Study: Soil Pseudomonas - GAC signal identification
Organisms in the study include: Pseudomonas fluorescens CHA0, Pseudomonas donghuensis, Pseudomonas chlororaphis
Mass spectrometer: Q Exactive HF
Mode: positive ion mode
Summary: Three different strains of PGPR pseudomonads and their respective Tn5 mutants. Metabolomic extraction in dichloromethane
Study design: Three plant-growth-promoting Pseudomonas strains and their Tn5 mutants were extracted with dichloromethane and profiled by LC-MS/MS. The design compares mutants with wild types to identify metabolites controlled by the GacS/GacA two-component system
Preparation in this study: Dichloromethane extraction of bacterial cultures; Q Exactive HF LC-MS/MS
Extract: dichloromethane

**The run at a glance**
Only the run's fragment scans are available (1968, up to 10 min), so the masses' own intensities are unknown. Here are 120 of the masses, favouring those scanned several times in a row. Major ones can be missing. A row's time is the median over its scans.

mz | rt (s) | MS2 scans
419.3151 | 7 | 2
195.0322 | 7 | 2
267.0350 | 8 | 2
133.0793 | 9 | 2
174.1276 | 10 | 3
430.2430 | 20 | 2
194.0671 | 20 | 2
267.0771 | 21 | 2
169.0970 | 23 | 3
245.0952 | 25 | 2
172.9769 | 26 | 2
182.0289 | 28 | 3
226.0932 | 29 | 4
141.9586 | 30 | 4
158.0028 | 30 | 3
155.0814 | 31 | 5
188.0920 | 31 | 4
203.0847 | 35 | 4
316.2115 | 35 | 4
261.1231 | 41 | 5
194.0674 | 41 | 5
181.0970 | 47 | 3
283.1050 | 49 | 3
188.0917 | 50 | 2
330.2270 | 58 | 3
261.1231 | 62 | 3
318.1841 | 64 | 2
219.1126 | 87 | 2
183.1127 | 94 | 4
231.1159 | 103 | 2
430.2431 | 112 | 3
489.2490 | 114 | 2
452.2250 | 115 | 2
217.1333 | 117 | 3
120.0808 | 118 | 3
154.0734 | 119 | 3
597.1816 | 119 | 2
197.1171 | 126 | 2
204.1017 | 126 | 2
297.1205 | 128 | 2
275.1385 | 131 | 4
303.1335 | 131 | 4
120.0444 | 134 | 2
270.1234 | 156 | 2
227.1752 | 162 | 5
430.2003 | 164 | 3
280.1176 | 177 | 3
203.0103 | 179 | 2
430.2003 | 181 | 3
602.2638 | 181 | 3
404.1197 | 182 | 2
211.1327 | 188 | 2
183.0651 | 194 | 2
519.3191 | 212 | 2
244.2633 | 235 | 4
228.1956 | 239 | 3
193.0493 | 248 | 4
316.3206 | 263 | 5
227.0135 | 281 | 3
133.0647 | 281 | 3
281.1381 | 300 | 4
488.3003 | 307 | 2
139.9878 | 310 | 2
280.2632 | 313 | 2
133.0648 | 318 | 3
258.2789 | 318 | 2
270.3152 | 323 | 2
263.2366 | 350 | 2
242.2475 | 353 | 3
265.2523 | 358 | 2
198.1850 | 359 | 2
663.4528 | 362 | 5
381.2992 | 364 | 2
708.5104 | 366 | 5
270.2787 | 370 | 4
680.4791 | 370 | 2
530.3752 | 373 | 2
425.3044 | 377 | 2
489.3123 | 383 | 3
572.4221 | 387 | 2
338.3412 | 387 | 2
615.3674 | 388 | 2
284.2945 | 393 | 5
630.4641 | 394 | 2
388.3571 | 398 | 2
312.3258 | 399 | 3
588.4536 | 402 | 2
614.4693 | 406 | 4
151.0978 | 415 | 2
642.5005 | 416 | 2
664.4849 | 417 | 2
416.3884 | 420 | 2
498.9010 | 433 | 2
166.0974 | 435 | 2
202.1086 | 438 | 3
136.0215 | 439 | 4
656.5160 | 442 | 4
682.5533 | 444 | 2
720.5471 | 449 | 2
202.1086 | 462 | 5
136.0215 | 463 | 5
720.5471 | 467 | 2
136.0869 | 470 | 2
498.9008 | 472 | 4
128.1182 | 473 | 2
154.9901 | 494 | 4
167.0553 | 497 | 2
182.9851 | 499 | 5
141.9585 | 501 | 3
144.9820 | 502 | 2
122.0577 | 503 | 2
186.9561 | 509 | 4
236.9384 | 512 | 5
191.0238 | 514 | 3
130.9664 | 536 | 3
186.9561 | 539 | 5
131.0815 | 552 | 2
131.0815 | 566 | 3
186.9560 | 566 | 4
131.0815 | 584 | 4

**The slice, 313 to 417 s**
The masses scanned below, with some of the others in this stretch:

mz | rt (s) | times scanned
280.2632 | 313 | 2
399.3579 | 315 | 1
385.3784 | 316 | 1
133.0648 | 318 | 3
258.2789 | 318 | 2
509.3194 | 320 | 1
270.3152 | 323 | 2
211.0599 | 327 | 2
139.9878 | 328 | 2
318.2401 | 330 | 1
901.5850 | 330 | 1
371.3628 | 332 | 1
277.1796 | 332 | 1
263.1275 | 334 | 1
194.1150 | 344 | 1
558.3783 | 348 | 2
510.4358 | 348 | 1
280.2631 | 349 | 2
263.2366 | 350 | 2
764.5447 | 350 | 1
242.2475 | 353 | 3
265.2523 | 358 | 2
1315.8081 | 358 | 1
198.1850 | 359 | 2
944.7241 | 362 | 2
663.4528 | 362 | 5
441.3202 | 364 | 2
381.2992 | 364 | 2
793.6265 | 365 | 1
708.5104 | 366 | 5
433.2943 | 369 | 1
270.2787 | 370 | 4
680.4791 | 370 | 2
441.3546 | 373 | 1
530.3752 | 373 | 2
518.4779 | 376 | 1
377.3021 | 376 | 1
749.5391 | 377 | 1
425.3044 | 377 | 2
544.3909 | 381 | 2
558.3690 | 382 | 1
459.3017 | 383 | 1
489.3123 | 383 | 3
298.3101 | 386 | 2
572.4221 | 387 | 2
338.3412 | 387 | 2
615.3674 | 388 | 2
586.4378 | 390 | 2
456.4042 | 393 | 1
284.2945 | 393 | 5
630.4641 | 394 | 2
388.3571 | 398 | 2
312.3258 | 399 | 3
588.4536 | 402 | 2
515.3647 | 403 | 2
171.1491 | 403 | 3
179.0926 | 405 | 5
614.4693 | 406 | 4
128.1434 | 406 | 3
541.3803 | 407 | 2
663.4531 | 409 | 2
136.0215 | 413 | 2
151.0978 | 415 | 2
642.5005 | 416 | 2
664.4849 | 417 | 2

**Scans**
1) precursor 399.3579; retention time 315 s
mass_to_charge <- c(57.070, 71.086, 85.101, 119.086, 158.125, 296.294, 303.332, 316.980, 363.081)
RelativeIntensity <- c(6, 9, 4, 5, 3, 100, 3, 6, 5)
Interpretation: Likely pendecamaine, CCCCCCCCCCCCCCCC(=O)NCCC[N+](C)(C)CC(=O)[O-] or a close isomer (C23H46N2O3, [M+H]+). Class: Carboxylic acids and derivatives.
Peak formulas, by exact mass:
296.294: C19H38NO+ loss of C4H9NO2
119.086: C9H11+
71.086: C5H11+
57.070: C4H9+

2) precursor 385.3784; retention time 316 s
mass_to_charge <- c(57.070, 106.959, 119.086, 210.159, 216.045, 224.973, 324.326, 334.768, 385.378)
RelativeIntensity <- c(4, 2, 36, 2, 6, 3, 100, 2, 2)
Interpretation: Tentative composition C23H49N2O2+.
Peak formulas, by exact mass:
385.378: precursor
324.326: C21H42NO+ loss of C2H7NO
119.086: C9H11+
Structure candidates for C23H48N2O2 [M+H]+, most likely first:
27% N,N-dimethyl-3-(octadecanoylamino)propan-1-amine oxide, CCCCCCCCCCCCCCCCCC(=O)NCCC[N+](C)(C)[O-]
3% N-[2-(2-hydroxyethylamino)ethyl]nonadecanamide, CCCCCCCCCCCCCCCCCCC(=O)NCCNCCO
70% something else

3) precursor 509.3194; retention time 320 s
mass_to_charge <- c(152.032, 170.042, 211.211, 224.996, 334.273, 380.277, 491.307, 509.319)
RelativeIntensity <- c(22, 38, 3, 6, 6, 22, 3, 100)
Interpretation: Ion C25H46N2NaO7+, likely [M+Na]+ of C25H46N2O7; structure open. Class: Carboxylic acids and derivatives.
Peak formulas, by exact mass:
509.319: precursor
380.277: C20H39NNaO4+ loss of C5H7NO3
334.273: C21H36NO2+ loss of C4H10NNaO5
170.042: C5H9NNaO4+
152.032: C5H7NNaO3+

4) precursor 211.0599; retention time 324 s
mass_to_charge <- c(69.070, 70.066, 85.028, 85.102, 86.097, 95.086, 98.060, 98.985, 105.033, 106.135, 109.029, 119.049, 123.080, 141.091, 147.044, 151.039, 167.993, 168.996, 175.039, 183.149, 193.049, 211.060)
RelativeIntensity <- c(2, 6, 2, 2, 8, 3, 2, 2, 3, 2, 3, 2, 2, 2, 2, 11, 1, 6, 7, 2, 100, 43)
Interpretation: [M+H]+ of C10H10O5, probably 2,4-diacetylphloroglucinol, CC(=O)c1c(O)cc(O)c(C(C)=O)c1O. Class: Organooxygen compounds.
Peak formulas, by exact mass:
211.060: precursor
193.049: C10H9O4+ loss of H2O
175.039: C10H7O3+ loss of 2 H2O
151.039: C8H7O3+ loss of C2H4O2
Structure candidates for C10H10O5 [M+H]+, most likely first:
76% 2,4-diacetylphloroglucinol, CC(=O)c1c(O)cc(O)c(C(C)=O)c1O
24% something else

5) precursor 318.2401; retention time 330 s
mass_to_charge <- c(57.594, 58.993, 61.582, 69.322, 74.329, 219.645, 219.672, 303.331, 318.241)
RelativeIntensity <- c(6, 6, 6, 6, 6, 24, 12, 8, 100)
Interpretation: Composition C18H33NNaO2+; not identified further. This ion alone may not settle the call.

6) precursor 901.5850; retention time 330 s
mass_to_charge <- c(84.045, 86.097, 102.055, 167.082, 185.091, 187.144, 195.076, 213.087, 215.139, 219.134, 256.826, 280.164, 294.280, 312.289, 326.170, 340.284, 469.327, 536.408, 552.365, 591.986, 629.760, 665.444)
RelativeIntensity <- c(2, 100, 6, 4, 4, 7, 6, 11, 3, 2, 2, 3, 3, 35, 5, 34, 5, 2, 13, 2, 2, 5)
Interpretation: Small ions: 102.055 C4H8NO2+, 86.097 C5H12N+. Possible markers: 86.097 (leucine or isoleucine immonium). Formula: undetermined. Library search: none.

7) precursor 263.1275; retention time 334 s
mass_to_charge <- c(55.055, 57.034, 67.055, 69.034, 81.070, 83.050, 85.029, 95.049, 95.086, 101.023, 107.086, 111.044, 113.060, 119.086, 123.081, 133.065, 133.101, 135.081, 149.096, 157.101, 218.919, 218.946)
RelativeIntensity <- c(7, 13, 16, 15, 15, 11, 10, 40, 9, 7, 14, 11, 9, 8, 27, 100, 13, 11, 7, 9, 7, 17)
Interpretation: Ion C15H19O4+, likely [M+H]+ of C15H18O4; structure open.
Peak formulas, by exact mass:
157.101: C12H13+ loss of C3H6O4
149.096: C10H13O+ loss of C5H6O3
135.081: C9H11O+ loss of C6H8O3
133.101: C10H13+ loss of C5H6O4
133.065: C9H9O+ loss of C6H10O3
123.081: C8H11O+ loss of C7H8O3
119.086: C9H11+ loss of C6H8O4
113.060: C6H9O2+ loss of C9H10O2
111.044: C6H7O2+ loss of C9H12O2
107.086: C8H11+ loss of C7H8O4
101.023: C4H5O3+ loss of C11H14O
95.086: C7H11+ loss of C8H8O4
95.049: C6H7O+ loss of C9H12O3
85.029: C4H5O2+ loss of C11H14O2
83.050: C5H7O+ loss of C10H12O3
81.070: C6H9+ loss of C9H10O4
69.034: C4H5O+ loss of C11H14O3
67.055: C5H7+ loss of C10H12O4
57.034: C3H5O+
55.055: C4H7+

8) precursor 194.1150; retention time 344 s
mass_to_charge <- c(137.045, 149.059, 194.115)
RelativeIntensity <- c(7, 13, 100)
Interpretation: Composition C9H17NNaO2+; not identified further. This ion alone may not settle the call.

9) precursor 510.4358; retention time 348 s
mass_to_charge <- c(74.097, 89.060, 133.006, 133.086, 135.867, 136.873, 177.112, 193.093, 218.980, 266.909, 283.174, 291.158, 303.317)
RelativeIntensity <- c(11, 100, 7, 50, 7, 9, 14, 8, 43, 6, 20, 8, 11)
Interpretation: Tentative composition C27H60NO7+.

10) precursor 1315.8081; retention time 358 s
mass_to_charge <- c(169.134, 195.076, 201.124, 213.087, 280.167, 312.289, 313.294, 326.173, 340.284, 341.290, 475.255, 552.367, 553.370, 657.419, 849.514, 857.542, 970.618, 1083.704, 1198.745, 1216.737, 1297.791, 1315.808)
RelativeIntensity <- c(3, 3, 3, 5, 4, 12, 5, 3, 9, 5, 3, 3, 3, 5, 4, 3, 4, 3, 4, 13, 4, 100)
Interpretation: Small ions: 169.134 C9H17N2O+. Formula: undetermined. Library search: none.

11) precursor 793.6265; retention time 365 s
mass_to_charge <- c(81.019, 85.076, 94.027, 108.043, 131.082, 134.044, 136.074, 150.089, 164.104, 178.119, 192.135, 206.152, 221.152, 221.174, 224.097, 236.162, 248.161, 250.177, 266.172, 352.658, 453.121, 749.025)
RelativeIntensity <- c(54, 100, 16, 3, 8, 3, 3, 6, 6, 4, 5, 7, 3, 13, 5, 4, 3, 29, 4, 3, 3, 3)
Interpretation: Small ions: 131.082 C5H11N2O2+, 85.076 C4H9N2+. Formula: undetermined. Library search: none.

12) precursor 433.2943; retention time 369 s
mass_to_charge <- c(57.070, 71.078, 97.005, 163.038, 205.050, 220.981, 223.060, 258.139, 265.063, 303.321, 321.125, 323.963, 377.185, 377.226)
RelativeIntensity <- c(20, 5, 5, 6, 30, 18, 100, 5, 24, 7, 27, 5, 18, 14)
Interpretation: Tentative composition C26H41O5+.
Peak formulas, by exact mass:
223.060: C11H11O5+
205.050: C11H9O4+
163.038: C9H7O3+
57.070: C4H9+

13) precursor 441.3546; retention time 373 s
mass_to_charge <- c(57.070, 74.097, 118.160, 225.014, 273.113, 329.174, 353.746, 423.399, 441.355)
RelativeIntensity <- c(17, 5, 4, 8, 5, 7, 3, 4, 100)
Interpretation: Small ions: 74.097 C4H12N+, 57.070 C4H9+. Formula: undetermined. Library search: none.

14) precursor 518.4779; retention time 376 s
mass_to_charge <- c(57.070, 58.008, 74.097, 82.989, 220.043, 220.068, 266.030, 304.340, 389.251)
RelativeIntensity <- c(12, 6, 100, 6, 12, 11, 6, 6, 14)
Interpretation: Small ions: 74.097 C4H12N+. Tentative formulas, best first: C30H64NO5+ 0.19. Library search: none.

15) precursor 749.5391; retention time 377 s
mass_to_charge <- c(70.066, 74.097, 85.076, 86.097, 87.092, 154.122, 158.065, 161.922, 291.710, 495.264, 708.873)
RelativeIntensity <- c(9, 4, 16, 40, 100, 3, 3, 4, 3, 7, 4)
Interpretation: Small ions: 87.092 C4H11N2+, 86.097 C5H12N+, 85.076 C4H9N2+, 70.066 C4H8N+. Possible markers: 86.097 (leucine or isoleucine immonium). Formula: undetermined. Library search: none.

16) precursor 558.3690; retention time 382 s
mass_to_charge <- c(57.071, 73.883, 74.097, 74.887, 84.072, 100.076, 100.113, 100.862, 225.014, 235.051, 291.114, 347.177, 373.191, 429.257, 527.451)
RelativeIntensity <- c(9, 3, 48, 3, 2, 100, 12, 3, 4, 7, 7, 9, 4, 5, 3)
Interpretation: Small ions: 100.113 C6H14N+, 100.076 C5H10NO+. Formula: undetermined. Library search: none.

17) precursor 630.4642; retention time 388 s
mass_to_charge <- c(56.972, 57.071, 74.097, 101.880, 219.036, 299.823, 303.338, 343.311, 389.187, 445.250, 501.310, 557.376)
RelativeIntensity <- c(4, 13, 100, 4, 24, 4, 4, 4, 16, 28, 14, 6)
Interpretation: Small ions: 74.097 C4H12N+. Tentative formulas, best first: C38H65NO4P+ 0.29. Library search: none.

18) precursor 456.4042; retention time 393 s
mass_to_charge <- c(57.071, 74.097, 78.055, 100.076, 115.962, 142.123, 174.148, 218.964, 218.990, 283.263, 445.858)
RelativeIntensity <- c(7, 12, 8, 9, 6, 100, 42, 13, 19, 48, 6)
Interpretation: Tentative composition C27H54NO4+.
Peak formulas, by exact mass:
283.263: C18H35O2+ loss of C9H19NO2
174.148: C9H20NO2+
142.123: C8H16NO+
100.076: C5H10NO+
78.055: C2H8NO2+
74.097: C4H12N+
57.071: C4H9+

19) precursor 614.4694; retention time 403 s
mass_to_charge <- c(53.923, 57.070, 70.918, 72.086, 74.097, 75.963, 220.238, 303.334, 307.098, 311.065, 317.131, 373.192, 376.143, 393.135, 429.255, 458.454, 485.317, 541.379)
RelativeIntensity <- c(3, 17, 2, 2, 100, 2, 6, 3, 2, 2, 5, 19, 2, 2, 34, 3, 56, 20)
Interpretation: Small ions: 74.097 C4H12N+. Tentative formulas, best first: C38H65NO3P+ 0.21. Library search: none.

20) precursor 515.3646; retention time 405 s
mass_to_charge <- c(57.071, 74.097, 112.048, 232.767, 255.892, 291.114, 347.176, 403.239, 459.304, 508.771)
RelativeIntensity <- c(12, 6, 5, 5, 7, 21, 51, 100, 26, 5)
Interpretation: Tentatively Irgafos 38, CCOP(Oc1c(C)cc(C(C)(C)C)cc1C(C)(C)C)Oc1c(C)cc(C(C)(C)C)cc1C(C)(C)C or a related isomer (C32H51O3P, [M+H]+). Class: Benzene and substituted derivatives.
Peak formulas, by exact mass:
459.304: C28H44O3P+ loss of C4H8
403.239: C24H36O3P+ loss of C8H16
291.114: C16H20O3P+
57.071: C4H9+
Structure candidates for C32H51O3P [M+H]+, most likely first:
21% Irgafos 38, CCOP(Oc1c(C)cc(C(C)(C)C)cc1C(C)(C)C)Oc1c(C)cc(C(C)(C)C)cc1C(C)(C)C
7% CCCCOP(Oc1ccc(C(C)(C)C)cc1C(C)(C)C)Oc1ccc(C(C)(C)C)cc1C(C)(C)C (in silico)
7% tert-butyl bis(2,4-ditert-butylphenyl) phosphite, CC(C)(C)OP(Oc1ccc(C(C)(C)C)cc1C(C)(C)C)Oc1ccc(C(C)(C)C)cc1C(C)(C)C
65% something else

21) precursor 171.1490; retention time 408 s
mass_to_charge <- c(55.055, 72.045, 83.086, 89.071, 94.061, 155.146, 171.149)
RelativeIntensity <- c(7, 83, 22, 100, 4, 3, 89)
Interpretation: Ion C9H19N2O+, likely [M+H]+ of C9H18N2O; structure open.
Peak formulas, by exact mass:
171.149: precursor
89.071: C3H9N2O+ loss of C6H10
83.086: C6H11+ loss of C3H8N2O
72.045: C3H6NO+ loss of C6H13N
55.055: C4H7+ loss of C5H12N2O
Structure candidates for C9H18N2O [M+H]+, most likely first:
28% 3-Cyclohexyl-1,1-dimethylurea, CN(C)C(=O)NC1CCCCC1
72% something else

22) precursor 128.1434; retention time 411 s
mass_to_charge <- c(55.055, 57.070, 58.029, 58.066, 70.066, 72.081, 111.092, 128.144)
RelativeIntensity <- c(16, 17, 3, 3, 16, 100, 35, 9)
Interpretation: Ion C8H18N+, likely [M+H]+ of C8H17N; structure open. Class: Organonitrogen compounds.
Peak formulas, by exact mass:
128.144: precursor
72.081: C4H10N+ loss of C4H8
70.066: C4H8N+ loss of C4H10
57.070: C4H9+ loss of C4H9N
55.055: C4H7+ loss of C4H11N

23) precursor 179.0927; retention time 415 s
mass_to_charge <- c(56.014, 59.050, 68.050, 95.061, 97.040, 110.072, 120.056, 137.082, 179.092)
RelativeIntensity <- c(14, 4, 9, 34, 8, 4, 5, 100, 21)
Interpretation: Ion C8H11N4O+, likely [M+H]+ of C8H10N4O; structure open.
Peak formulas, by exact mass:
179.092: precursor
137.082: C6H9N4+ loss of C2H2O
120.056: C6H6N3+ loss of C2H5NO
97.040: C4H5N2O+ loss of C4H6N2
95.061: C5H7N2+ loss of C3H4N2O
68.050: C4H6N+ loss of C4H5N3O
59.050: C3H7O+ loss of C5H4N4
56.014: C2H2NO+ loss of C6H9N3

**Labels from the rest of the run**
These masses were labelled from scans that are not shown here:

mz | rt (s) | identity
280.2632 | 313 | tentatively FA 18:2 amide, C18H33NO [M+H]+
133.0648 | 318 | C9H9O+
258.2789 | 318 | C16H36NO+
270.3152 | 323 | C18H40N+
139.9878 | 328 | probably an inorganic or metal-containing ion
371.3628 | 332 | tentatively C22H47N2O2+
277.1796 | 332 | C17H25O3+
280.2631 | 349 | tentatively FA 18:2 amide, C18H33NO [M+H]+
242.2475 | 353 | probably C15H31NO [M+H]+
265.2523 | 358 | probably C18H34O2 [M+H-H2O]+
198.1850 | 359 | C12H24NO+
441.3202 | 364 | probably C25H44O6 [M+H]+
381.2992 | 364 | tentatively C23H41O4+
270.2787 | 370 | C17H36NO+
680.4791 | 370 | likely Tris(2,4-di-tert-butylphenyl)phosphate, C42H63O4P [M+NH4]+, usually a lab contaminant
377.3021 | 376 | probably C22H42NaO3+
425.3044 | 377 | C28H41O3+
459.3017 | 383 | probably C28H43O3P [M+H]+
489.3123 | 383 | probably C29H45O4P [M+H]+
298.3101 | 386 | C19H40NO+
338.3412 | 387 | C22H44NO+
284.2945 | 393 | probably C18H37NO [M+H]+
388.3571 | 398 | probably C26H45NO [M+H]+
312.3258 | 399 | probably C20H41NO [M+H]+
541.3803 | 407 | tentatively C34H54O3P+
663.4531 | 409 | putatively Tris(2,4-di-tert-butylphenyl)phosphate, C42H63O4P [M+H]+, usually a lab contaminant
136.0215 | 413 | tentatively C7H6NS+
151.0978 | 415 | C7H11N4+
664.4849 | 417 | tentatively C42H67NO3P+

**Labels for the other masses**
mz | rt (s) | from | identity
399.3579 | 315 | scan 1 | likely pendecamaine or an isomer, C23H46N2O3 [M+H]+, usually a lab contaminant
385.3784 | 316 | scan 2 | tentatively C23H49N2O2+
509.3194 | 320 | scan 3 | probably C25H46N2O7 [M+Na]+
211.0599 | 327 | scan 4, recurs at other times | likely 2,4-diacetylphloroglucinol, C10H10O5 [M+H]+ (perhaps background, or a peak's tail)
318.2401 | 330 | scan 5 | probably C18H33NNaO2+
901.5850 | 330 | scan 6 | unknown
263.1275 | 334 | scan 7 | probably C15H18O4 [M+H]+
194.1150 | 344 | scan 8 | probably C9H17NNaO2+
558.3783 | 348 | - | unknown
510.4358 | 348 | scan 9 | tentatively C27H60NO7+
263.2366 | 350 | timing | probably [M+H-NH3]+ of the molecule that gives 280.2631 (tentatively FA 18:2 amide)
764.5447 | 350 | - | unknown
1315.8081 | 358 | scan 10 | unknown
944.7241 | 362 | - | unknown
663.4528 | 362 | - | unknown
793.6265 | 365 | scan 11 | unknown
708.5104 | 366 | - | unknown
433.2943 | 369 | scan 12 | tentatively C26H41O5+
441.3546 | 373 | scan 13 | unknown
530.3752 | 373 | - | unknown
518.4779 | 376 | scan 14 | unknown
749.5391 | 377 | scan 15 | unknown
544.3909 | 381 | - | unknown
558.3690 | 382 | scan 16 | unknown
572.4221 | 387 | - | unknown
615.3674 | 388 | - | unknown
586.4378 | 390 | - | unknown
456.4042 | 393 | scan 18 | tentatively C27H54NO4+
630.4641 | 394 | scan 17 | unknown
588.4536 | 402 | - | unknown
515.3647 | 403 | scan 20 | tentatively Irgafos 38 or an isomer, C32H51O3P [M+H]+, usually a lab contaminant
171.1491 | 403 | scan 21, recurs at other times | probably C9H18N2O [M+H]+ (perhaps background, or a peak's tail)
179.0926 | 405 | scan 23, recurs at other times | probably C8H10N4O [M+H]+ (perhaps background, or a peak's tail)
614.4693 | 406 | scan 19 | unknown
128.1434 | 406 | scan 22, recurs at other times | probably C8H17N [M+H]+ (perhaps background, or a peak's tail)
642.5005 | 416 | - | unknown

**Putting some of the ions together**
- At 349 s, 2 masses probably come from one molecule, tentatively FA 18:2 amide (C18H33NO): 280.2631 [M+H]+ and 263.2366 [M+H-NH3]+.